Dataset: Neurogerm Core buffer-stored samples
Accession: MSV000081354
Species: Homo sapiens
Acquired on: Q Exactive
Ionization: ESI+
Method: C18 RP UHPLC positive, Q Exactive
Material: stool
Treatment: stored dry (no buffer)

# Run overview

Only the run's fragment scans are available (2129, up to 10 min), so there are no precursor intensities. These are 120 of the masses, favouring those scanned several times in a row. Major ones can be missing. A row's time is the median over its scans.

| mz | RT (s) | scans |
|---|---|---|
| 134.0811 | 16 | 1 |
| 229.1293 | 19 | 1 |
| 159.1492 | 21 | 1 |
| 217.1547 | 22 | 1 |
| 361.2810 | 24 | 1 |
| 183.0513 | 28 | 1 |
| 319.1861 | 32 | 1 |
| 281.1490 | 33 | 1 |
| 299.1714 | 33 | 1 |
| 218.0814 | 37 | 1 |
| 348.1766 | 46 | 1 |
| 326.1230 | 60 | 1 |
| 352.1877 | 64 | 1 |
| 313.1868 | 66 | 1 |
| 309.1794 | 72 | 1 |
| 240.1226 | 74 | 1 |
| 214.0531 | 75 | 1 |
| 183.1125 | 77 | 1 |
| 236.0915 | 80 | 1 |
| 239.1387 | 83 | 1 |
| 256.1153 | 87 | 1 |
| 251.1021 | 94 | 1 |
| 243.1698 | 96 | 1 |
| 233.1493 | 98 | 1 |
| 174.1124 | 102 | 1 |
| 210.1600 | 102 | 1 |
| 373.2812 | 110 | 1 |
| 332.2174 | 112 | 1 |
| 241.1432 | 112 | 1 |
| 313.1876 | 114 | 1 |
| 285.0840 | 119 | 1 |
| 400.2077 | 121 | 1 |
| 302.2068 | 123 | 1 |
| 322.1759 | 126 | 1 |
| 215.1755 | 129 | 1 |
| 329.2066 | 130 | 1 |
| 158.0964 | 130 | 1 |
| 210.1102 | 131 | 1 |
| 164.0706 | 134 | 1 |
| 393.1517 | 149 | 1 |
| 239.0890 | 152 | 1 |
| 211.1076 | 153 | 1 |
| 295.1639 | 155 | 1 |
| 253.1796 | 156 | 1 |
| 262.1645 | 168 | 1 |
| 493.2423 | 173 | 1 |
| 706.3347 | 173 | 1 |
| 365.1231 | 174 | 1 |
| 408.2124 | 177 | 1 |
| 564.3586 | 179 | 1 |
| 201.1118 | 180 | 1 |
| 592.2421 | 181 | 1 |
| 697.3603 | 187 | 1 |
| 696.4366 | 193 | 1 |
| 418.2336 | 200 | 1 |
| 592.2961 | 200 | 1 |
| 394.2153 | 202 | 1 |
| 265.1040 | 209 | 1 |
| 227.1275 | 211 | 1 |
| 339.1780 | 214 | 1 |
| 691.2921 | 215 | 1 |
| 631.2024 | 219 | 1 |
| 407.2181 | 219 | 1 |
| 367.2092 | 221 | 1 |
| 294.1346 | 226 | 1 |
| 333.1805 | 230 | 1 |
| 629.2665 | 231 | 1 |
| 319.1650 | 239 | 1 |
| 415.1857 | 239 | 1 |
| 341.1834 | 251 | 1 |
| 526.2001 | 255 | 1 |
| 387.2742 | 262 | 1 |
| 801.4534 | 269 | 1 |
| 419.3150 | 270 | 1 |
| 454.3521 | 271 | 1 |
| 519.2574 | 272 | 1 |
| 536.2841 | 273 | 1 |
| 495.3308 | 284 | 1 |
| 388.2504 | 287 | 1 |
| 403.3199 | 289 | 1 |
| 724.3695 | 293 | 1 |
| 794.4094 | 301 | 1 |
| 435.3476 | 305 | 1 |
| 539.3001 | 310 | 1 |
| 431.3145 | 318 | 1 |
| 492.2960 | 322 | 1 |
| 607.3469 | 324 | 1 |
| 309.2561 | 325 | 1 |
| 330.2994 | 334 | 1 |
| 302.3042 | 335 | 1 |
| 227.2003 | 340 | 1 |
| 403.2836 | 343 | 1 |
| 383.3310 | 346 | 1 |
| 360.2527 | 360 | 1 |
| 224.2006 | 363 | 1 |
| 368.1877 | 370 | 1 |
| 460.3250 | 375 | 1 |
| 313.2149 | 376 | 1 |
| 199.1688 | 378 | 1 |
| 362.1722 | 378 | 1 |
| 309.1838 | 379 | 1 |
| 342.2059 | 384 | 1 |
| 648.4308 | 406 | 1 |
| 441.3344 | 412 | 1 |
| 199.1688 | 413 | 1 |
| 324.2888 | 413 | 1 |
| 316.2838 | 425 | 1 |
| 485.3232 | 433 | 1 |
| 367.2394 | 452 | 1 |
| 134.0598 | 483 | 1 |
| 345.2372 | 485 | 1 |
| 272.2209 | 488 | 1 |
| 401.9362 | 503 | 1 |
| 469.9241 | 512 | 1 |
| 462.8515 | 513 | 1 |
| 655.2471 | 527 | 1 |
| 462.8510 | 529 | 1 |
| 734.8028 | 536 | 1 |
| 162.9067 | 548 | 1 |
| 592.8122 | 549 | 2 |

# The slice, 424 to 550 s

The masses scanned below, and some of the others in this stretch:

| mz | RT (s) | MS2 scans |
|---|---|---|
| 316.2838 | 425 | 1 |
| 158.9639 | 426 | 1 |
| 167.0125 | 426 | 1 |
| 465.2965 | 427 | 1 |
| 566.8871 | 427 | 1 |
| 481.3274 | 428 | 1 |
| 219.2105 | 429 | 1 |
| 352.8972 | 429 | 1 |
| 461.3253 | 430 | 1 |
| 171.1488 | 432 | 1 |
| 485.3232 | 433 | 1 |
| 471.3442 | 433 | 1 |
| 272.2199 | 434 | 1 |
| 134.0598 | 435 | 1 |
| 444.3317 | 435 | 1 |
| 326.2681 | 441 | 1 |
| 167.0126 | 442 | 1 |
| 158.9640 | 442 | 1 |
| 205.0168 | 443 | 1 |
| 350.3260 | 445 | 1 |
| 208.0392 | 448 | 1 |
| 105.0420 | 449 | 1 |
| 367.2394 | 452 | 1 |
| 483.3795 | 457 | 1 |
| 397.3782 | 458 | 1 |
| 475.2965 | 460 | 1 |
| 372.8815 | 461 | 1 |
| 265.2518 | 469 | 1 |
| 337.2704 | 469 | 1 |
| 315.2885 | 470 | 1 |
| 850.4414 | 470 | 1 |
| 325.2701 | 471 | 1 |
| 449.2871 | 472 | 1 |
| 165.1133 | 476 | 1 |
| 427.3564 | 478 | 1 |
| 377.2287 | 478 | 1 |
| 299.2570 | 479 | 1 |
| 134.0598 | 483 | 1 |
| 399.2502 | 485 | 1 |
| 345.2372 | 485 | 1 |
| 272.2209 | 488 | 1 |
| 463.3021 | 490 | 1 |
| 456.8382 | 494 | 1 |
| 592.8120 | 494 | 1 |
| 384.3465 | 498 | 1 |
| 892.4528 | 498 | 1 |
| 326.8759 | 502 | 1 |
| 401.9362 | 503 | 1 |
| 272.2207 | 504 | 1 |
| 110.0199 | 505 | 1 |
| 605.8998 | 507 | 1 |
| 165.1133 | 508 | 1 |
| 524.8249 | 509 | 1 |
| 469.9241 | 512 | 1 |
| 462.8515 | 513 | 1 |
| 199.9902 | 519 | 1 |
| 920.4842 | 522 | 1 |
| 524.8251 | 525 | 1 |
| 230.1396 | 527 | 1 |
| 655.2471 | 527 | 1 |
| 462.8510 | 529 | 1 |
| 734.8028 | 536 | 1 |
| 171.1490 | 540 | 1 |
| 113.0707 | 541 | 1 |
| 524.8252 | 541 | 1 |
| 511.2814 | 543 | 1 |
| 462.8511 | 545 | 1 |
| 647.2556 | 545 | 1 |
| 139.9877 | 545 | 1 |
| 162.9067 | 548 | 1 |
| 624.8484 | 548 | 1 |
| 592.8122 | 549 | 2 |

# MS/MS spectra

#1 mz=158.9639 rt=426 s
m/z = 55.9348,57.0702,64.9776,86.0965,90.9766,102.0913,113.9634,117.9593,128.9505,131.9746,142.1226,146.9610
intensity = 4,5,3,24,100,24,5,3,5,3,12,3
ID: Likely salt cluster ion. A better scan would help confirm this. Confidence 0.78.

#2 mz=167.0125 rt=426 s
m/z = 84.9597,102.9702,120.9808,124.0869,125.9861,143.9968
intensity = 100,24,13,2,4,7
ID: Likely inorganic or metal-containing ion. Confidence 0.80.

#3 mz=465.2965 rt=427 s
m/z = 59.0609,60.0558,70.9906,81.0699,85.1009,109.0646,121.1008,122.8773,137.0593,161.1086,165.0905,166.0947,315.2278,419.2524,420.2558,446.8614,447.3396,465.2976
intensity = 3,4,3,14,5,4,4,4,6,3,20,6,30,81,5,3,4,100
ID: Candidate ion formulas, none certain: C25H41N2O6+, score 0.12. Fragments with one fitting formula: 85.1009 C6H13+, 81.0699 C6H9+.

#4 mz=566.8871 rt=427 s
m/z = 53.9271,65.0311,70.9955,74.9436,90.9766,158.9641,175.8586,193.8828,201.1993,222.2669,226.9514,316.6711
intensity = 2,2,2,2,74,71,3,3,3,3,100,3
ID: Likely salt cluster ion. Confidence 0.80.

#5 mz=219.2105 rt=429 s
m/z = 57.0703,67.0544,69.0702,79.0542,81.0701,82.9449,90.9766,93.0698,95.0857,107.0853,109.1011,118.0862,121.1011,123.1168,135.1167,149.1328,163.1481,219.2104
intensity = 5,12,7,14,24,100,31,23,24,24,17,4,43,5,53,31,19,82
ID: The ion is C16H27+. Confidence 1.00.
Ranked candidates for C16H28O [M+H-H2O]+:
- 8% 1-(2-ethylcyclopropyl)undeca-2,4-dien-6-ol, CCCCCC(O)C=CC=CCC1CC1CC
- 4% CCC=CCC=CC=CC(O)CCCCCC (in silico)
- 88% none of these
Fragment ions:
- 219.2104 C16H27+ (precursor)
- 163.1481 C12H19+ (loss of C4H8)
- 149.1328 C11H17+ (loss of C5H10)
- 135.1167 C10H15+ (loss of C6H12)
- 123.1168 C9H15+ (loss of C7H12)
- 121.1011 C9H13+ (loss of C7H14)
- 109.1011 C8H13+ (loss of C8H14)
- 107.0853 C8H11+ (loss of C8H16)
- 95.0857 C7H11+ (loss of C9H16)
- 93.0698 C7H9+ (loss of C9H18)
- 81.0701 C6H9+ (loss of C10H18)
- 79.0542 C6H7+ (loss of C10H20)
- 69.0702 C5H9+ (loss of C11H18)
- 67.0544 C5H7+ (loss of C11H20)
- 57.0703 C4H9+ (loss of C12H18)

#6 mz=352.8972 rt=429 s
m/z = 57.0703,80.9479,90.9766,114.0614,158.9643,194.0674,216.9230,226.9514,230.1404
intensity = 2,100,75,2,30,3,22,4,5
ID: Likely inorganic or metal-containing ion. Confidence 0.80.

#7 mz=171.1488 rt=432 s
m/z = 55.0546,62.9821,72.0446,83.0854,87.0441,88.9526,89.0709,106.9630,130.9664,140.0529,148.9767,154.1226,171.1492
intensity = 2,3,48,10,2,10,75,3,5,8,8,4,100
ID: Likely formula C9H18N2O ([M+H]+, ion C9H19N2O+). Confidence 0.88.
Ranked candidates for C9H18N2O [M+H]+:
- 27% 3-Cyclohexyl-1,1-dimethylurea, CN(C)C(=O)NC1CCCCC1
- 73% none of these
Fragment ions:
- 171.1492 C9H19N2O+ (precursor)
- 154.1226 C9H16NO+ (loss of NH3)
- 89.0709 C3H9N2O+ (loss of C6H10)
- 83.0854 C6H11+ (loss of C3H8N2O)
- 72.0446 C3H6NO+ (loss of C6H13N)

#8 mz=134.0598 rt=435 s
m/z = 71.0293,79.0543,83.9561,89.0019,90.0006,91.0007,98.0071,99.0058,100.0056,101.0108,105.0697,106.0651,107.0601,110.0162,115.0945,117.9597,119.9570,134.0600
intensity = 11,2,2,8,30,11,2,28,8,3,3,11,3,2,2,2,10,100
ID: Tentative composition C8H8NO+. This spectrum alone may not be enough to confirm it.

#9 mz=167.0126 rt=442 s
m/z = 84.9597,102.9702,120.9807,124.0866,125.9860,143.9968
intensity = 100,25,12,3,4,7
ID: Likely inorganic or metal-containing ion. Confidence 0.80.

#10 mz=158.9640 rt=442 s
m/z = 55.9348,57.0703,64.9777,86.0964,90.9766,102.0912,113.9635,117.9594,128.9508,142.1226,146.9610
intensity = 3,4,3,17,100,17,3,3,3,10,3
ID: Likely salt cluster ion. A better scan would help confirm this. Confidence 0.78.

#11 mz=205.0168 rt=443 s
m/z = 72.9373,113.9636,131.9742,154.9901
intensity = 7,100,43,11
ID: Likely inorganic or metal-containing ion. Confidence 0.80.

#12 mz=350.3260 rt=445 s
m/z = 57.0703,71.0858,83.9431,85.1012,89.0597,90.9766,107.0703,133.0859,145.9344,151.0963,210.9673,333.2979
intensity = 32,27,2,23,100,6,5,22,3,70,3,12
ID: Tentatively 2-[2-(2-tridecoxyethoxy)ethoxy]ethanol, CCCCCCCCCCCCCOCCOCCOCCO or a related isomer (C19H40O4, [M+NH4]+). Confidence 0.58. Class: Organooxygen compounds.
Fragment ions:
- 151.0963 C6H15O4+ (loss of C13H29N)
- 107.0703 C4H11O3+
- 85.1012 C6H13+
- 71.0858 C5H11+
- 57.0703 C4H9+

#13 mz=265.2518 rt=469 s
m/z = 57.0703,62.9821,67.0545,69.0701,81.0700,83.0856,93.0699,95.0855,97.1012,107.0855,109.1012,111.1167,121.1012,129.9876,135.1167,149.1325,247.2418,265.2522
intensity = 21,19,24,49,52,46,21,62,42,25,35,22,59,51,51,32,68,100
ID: The ion is C18H33O+. Confidence 1.00. Class: Fatty Acyls.
Fragment ions:
- 265.2522 C18H33O+ (precursor)
- 247.2418 C18H31+ (loss of H2O)
- 149.1325 C11H17+ (loss of C7H16O)
- 135.1167 C10H15+ (loss of C8H18O)
- 121.1012 C9H13+ (loss of C9H20O)
- 111.1167 C8H15+ (loss of C10H18O)
- 109.1012 C8H13+ (loss of C10H20O)
- 107.0855 C8H11+ (loss of C10H22O)
- 97.1012 C7H13+ (loss of C11H20O)
- 95.0855 C7H11+ (loss of C11H22O)
- 93.0699 C7H9+ (loss of C11H24O)
- 83.0856 C6H11+ (loss of C12H22O)
- 81.0700 C6H9+ (loss of C12H24O)
- 69.0701 C5H9+ (loss of C13H24O)
- 67.0545 C5H7+ (loss of C13H26O)
- 57.0703 C4H9+

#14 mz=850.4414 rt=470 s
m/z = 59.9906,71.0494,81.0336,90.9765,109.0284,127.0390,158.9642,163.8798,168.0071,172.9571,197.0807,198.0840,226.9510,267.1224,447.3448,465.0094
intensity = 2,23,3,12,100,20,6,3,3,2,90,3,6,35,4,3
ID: Fragments with one fitting formula: 127.0390 C6H7O3+, 109.0284 C6H5O2+, 71.0494 C4H7O+.

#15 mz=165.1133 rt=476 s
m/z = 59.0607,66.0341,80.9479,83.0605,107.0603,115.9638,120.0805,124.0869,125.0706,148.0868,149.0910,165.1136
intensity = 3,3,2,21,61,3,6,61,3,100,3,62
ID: The ion is C8H13N4+. Confidence 1.00.
Fragment ions:
- 165.1136 C8H13N4+ (precursor)
- 148.0868 C8H10N3+ (loss of NH3)
- 124.0869 C6H10N3+ (loss of C2H3N)
- 107.0603 C6H7N2+ (loss of C2H6N2)
- 83.0605 C4H7N2+ (loss of C4H6N2)

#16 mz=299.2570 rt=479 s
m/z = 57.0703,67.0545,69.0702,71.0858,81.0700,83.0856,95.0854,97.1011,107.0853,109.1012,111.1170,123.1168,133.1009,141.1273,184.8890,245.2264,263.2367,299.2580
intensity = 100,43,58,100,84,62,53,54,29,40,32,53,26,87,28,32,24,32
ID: The ion is C18H35O3+. Confidence 1.00. Class: Fatty Acyls.
Fragment ions:
- 299.2580 C18H35O3+ (precursor)
- 263.2367 C18H31O+ (loss of 2 H2O)
- 245.2264 C18H29+ (loss of 3 H2O)
- 141.1273 C9H17O+ (loss of C9H18O2)
- 133.1009 C10H13+
- 123.1168 C9H15+ (loss of C9H20O3)
- 111.1170 C8H15+ (loss of C10H20O3)
- 109.1012 C8H13+ (loss of C10H22O3)
- 107.0853 C8H11+
- 97.1011 C7H13+
- 95.0854 C7H11+
- 83.0856 C6H11+
- 81.0700 C6H9+
- 71.0858 C5H11+
- 69.0702 C5H9+
- 67.0545 C5H7+
- 57.0703 C4H9+

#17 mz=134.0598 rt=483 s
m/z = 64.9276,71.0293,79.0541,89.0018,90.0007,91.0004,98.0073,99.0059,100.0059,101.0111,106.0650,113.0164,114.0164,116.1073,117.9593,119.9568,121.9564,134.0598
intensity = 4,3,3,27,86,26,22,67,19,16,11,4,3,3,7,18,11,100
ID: Tentative composition C8H8NO+. This spectrum alone may not be enough to confirm it.

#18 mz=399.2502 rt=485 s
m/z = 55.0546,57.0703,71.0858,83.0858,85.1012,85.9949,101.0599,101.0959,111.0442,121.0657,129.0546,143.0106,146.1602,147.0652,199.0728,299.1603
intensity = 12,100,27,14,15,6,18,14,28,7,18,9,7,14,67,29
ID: Tri(butoxyethyl)phosphate, CCCCOCCOP(=O)(OCCOCCCC)OCCOCCCC or a close isomer (C18H39O7P, [M+H]+). Confidence 0.97. Class: Organic phosphoric acids and derivatives.
Ranked candidates for C18H39O7P [M+H]+:
- 48% Tri(butoxyethyl)phosphate, CCCCOCCOP(=O)(OCCOCCCC)OCCOCCCC
- 52% none of these
Fragment ions:
- 299.1603 C12H28O6P+ (loss of C6H12O)
- 199.0728 C6H16O5P+
- 147.0652 C6H11O4+
- 143.0106 C2H8O5P+
- 129.0546 C6H9O3+
- 121.0657 C8H9O+
- 111.0442 C6H7O2+
- 101.0959 C6H13O+
- 101.0599 C5H9O2+
- 85.1012 C6H13+
- 83.0858 C6H11+
- 71.0858 C5H11+
- 57.0703 C4H9+
- 55.0546 C4H7+

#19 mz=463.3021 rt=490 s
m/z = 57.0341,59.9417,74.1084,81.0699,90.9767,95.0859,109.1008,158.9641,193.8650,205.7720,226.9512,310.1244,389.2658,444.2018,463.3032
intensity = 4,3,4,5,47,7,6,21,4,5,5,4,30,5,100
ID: Fragments with one fitting formula: 109.1008 C8H13+, 95.0859 C7H11+, 81.0699 C6H9+, 57.0341 C3H5O+.

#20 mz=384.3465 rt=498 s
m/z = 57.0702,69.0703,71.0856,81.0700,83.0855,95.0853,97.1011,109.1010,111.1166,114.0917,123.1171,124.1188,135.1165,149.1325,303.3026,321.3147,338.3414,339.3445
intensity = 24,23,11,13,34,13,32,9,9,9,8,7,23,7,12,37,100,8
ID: Likely formula C23H45NO3 ([M+H]+, ion C23H46NO3+). Confidence 0.95.
Fragment ions:
- 338.3414 C22H44NO+ (loss of CH2O2)
- 321.3147 C22H41O+ (loss of CH5NO2)
- 149.1325 C11H17+
- 135.1165 C10H15+
- 123.1171 C9H15+
- 114.0917 C6H12NO+
- 111.1166 C8H15+
- 109.1010 C8H13+
- 97.1011 C7H13+
- 95.0853 C7H11+
- 83.0855 C6H11+
- 81.0700 C6H9+
- 71.0856 C5H11+
- 69.0703 C5H9+
- 57.0702 C4H9+

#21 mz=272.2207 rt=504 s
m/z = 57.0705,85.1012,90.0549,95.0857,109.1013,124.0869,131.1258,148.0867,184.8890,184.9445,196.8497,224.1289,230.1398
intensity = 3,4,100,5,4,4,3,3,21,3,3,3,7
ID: Likely formula C15H29NO3 ([M+H]+, ion C15H30NO3+). Confidence 0.98. Class: Carboxylic acids and derivatives.
Ranked candidates for C15H29NO3 [M+H]+:
- 7% 2-(dodecanoylamino)propanoic acid, CCCCCCCCCCCC(=O)NC(C)C(=O)O
- 6% N-Dodecanoyl-N-methylglycine, CCCCCCCCCCCC(=O)N(C)CC(=O)O
- 87% none of these
Fragment ions:
- 95.0857 C7H11+ (loss of C8H19NO3)
- 90.0549 C3H8NO2+ (loss of C12H22O)

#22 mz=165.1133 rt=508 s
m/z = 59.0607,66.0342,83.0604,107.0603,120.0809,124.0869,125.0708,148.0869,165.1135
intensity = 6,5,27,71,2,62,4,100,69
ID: The ion is C8H13N4+. Confidence 1.00.
Fragment ions:
- 165.1135 C8H13N4+ (precursor)
- 148.0869 C8H10N3+ (loss of NH3)
- 124.0869 C6H10N3+ (loss of C2H3N)
- 107.0603 C6H7N2+ (loss of C2H6N2)
- 83.0604 C4H7N2+ (loss of C4H6N2)
- 66.0342 C4H4N+ (loss of C4H9N3)
- 59.0607 C2H7N2+ (loss of C6H6N2)

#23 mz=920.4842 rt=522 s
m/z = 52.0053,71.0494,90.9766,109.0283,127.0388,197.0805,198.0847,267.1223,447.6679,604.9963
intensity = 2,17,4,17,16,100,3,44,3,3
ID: Likely formula C44H70O19 ([M+NH4]+, ion C44H74NO19+). Confidence 0.83.
Ranked candidates for C44H70O19 [M+NH4]+:
- 24% CC(C)C(=O)OCC1OC(OC2(COC(=O)C(C)C)OC(COC(=O)C(C)C)C(OC(=O)C(C)C)C2OC(=O)C(C)C)C(OC(=O)C(C)C)C(OC(=O)C(C)C)C1OC(=O)C(C)C
- 11% CC(C)C(=O)OCC1OC(OC2OC(COC(=O)C(C)C)C(OC(=O)C(C)C)C(OC(=O)C(C)C)C2OC(=O)C(C)C)C(OC(=O)C(C)C)C(OC(=O)C(C)C)C1OC(=O)C(C)C
- 10% CC(C)C(=O)OCC1OC(OC2C(COC(=O)C(C)C)OC(OC(=O)C(C)C)C(OC(=O)C(C)C)C2OC(=O)C(C)C)C(OC(=O)C(C)C)C(OC(=O)C(C)C)C1OC(=O)C(C)C
- 6% CCCC(=O)OCC1OC(OC2C(COC(=O)CCC)OC(OC(=O)CCC)C(OC(=O)CCC)C2OC(=O)CCC)C(OC(=O)CCC)C(OC(=O)CCC)C1OC(=O)CCC
- 6% CCCC(=O)OCC1OC(OC2(COC(=O)CCC)OC(COC(=O)CCC)C(OC(=O)CCC)C2OC(=O)CCC)C(OC(=O)CCC)C(OC(=O)CCC)C1OC(=O)CCC
- 43% none of these
Fragment ions:
- 267.1223 C14H19O5+
- 197.0805 C10H13O4+
- 127.0388 C6H7O3+
- 109.0283 C6H5O2+
- 71.0494 C4H7O+

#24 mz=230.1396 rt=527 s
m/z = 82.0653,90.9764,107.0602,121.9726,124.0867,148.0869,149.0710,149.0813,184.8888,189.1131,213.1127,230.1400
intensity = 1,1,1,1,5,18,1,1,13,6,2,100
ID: The ion is C12H16N5+. Confidence 0.94.
Fragment ions:
- 230.1400 C12H16N5+ (precursor)
- 213.1127 C12H13N4+ (loss of NH3)
- 189.1131 C10H13N4+ (loss of C2H3N)
- 148.0869 C8H10N3+ (loss of C4H6N2)
- 124.0867 C6H10N3+ (loss of C6H6N2)
- 107.0602 C6H7N2+ (loss of C6H9N3)
- 82.0653 C5H8N+ (loss of C7H8N4)

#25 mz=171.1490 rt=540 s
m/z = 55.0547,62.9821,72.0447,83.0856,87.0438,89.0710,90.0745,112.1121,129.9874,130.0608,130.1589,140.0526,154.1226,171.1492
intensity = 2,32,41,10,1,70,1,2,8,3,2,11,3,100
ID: Likely formula C9H18N2O ([M+H]+, ion C9H19N2O+). Confidence 0.94.
Ranked candidates for C9H18N2O [M+H]+:
- 23% 3-Cyclohexyl-1,1-dimethylurea, CN(C)C(=O)NC1CCCCC1
- 77% none of these
Fragment ions:
- 171.1492 C9H19N2O+ (precursor)
- 89.0710 C3H9N2O+ (loss of C6H10)
- 83.0856 C6H11+ (loss of C3H8N2O)
- 72.0447 C3H6NO+ (loss of C6H13N)

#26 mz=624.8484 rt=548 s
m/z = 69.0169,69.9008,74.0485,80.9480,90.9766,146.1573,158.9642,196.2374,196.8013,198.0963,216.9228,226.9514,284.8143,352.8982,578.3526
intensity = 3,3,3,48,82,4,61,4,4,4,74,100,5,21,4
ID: Likely inorganic or metal-containing ion. Confidence 0.80.

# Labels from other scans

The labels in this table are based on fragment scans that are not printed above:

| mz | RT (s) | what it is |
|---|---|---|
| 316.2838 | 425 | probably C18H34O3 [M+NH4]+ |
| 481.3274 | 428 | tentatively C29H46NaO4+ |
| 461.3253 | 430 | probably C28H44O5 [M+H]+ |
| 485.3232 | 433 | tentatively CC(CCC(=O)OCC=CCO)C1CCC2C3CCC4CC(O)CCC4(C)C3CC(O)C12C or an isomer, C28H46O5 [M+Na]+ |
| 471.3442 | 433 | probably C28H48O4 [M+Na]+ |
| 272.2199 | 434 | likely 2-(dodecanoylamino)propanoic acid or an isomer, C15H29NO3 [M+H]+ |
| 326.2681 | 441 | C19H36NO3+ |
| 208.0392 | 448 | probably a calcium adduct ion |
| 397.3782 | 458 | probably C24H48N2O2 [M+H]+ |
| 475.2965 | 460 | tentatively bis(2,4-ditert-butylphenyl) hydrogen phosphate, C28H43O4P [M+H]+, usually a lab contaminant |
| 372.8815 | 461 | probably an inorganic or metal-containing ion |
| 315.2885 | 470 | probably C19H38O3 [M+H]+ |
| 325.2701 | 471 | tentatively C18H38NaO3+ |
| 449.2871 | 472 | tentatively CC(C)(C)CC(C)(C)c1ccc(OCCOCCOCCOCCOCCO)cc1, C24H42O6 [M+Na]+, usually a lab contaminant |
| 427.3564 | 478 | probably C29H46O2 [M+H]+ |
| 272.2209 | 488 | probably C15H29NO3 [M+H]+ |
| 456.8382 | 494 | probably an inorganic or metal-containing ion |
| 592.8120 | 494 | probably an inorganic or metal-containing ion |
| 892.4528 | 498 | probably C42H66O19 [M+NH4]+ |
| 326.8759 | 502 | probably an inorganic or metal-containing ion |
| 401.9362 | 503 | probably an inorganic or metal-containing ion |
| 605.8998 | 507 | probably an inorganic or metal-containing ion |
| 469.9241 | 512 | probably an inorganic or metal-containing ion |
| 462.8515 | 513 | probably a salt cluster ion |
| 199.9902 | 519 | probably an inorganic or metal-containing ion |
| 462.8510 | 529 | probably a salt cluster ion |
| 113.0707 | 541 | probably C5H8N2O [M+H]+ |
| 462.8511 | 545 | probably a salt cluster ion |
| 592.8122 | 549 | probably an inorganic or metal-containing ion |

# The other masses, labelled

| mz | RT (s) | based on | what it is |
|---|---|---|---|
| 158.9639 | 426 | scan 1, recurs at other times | probably a salt cluster ion (perhaps background, or a peak's tail) |
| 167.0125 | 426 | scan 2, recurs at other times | probably an inorganic or metal-containing ion (perhaps background, or a peak's tail) |
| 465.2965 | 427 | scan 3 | unassigned |
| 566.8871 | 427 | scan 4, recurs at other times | probably a salt cluster ion (perhaps background, or a peak's tail) |
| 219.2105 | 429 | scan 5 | C16H27+ |
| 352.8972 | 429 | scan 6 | probably an inorganic or metal-containing ion |
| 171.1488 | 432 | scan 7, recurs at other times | probably C9H18N2O [M+H]+ (perhaps background, or a peak's tail) |
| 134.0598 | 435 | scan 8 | tentatively C8H8NO+ |
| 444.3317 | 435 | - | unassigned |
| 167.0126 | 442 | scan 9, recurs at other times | probably an inorganic or metal-containing ion (perhaps background, or a peak's tail) |
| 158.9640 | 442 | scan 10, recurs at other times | probably a salt cluster ion (perhaps background, or a peak's tail) |
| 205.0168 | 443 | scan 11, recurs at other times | probably an inorganic or metal-containing ion (perhaps background, or a peak's tail) |
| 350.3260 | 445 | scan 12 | tentatively 2-[2-(2-tridecoxyethoxy)ethoxy]ethanol or an isomer, C19H40O4 [M+NH4]+, usually a lab contaminant |
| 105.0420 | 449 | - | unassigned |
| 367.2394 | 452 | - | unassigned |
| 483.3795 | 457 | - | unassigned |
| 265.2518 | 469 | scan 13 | C18H33O+ |
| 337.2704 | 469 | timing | probably [M+Na]+ of the molecule that gives 315.2885 (C19H38O3) |
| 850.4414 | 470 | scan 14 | unassigned |
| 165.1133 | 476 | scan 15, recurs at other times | C8H13N4+ (perhaps background, or a peak's tail) |
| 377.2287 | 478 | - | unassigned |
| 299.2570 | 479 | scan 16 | C18H35O3+ |
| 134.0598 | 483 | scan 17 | tentatively C8H8NO+ |
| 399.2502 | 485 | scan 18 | Tri(butoxyethyl)phosphate or an isomer, C18H39O7P [M+H]+, usually a lab contaminant |
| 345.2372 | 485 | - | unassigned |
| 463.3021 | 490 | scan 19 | unassigned |
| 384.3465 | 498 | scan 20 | probably C23H45NO3 [M+H]+ |
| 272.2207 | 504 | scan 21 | probably C15H29NO3 [M+H]+ |
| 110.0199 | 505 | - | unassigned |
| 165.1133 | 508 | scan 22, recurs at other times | C8H13N4+ (perhaps background, or a peak's tail) |
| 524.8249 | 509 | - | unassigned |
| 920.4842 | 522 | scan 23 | probably C44H70O19 [M+NH4]+ |
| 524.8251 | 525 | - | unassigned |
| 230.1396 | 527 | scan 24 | C12H16N5+ |
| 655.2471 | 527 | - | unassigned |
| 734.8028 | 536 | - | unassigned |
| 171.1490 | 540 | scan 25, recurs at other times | probably C9H18N2O [M+H]+ (perhaps background, or a peak's tail) |
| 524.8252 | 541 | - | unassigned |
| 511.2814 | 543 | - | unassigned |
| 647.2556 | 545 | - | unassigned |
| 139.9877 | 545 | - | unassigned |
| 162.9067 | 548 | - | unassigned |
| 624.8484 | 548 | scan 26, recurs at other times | probably an inorganic or metal-containing ion (perhaps background, or a peak's tail) |

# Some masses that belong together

- At 470 s, 2 masses probably come from one molecule, C19H38O3: 315.2885 [M+H]+ and 337.2704 [M+Na]+.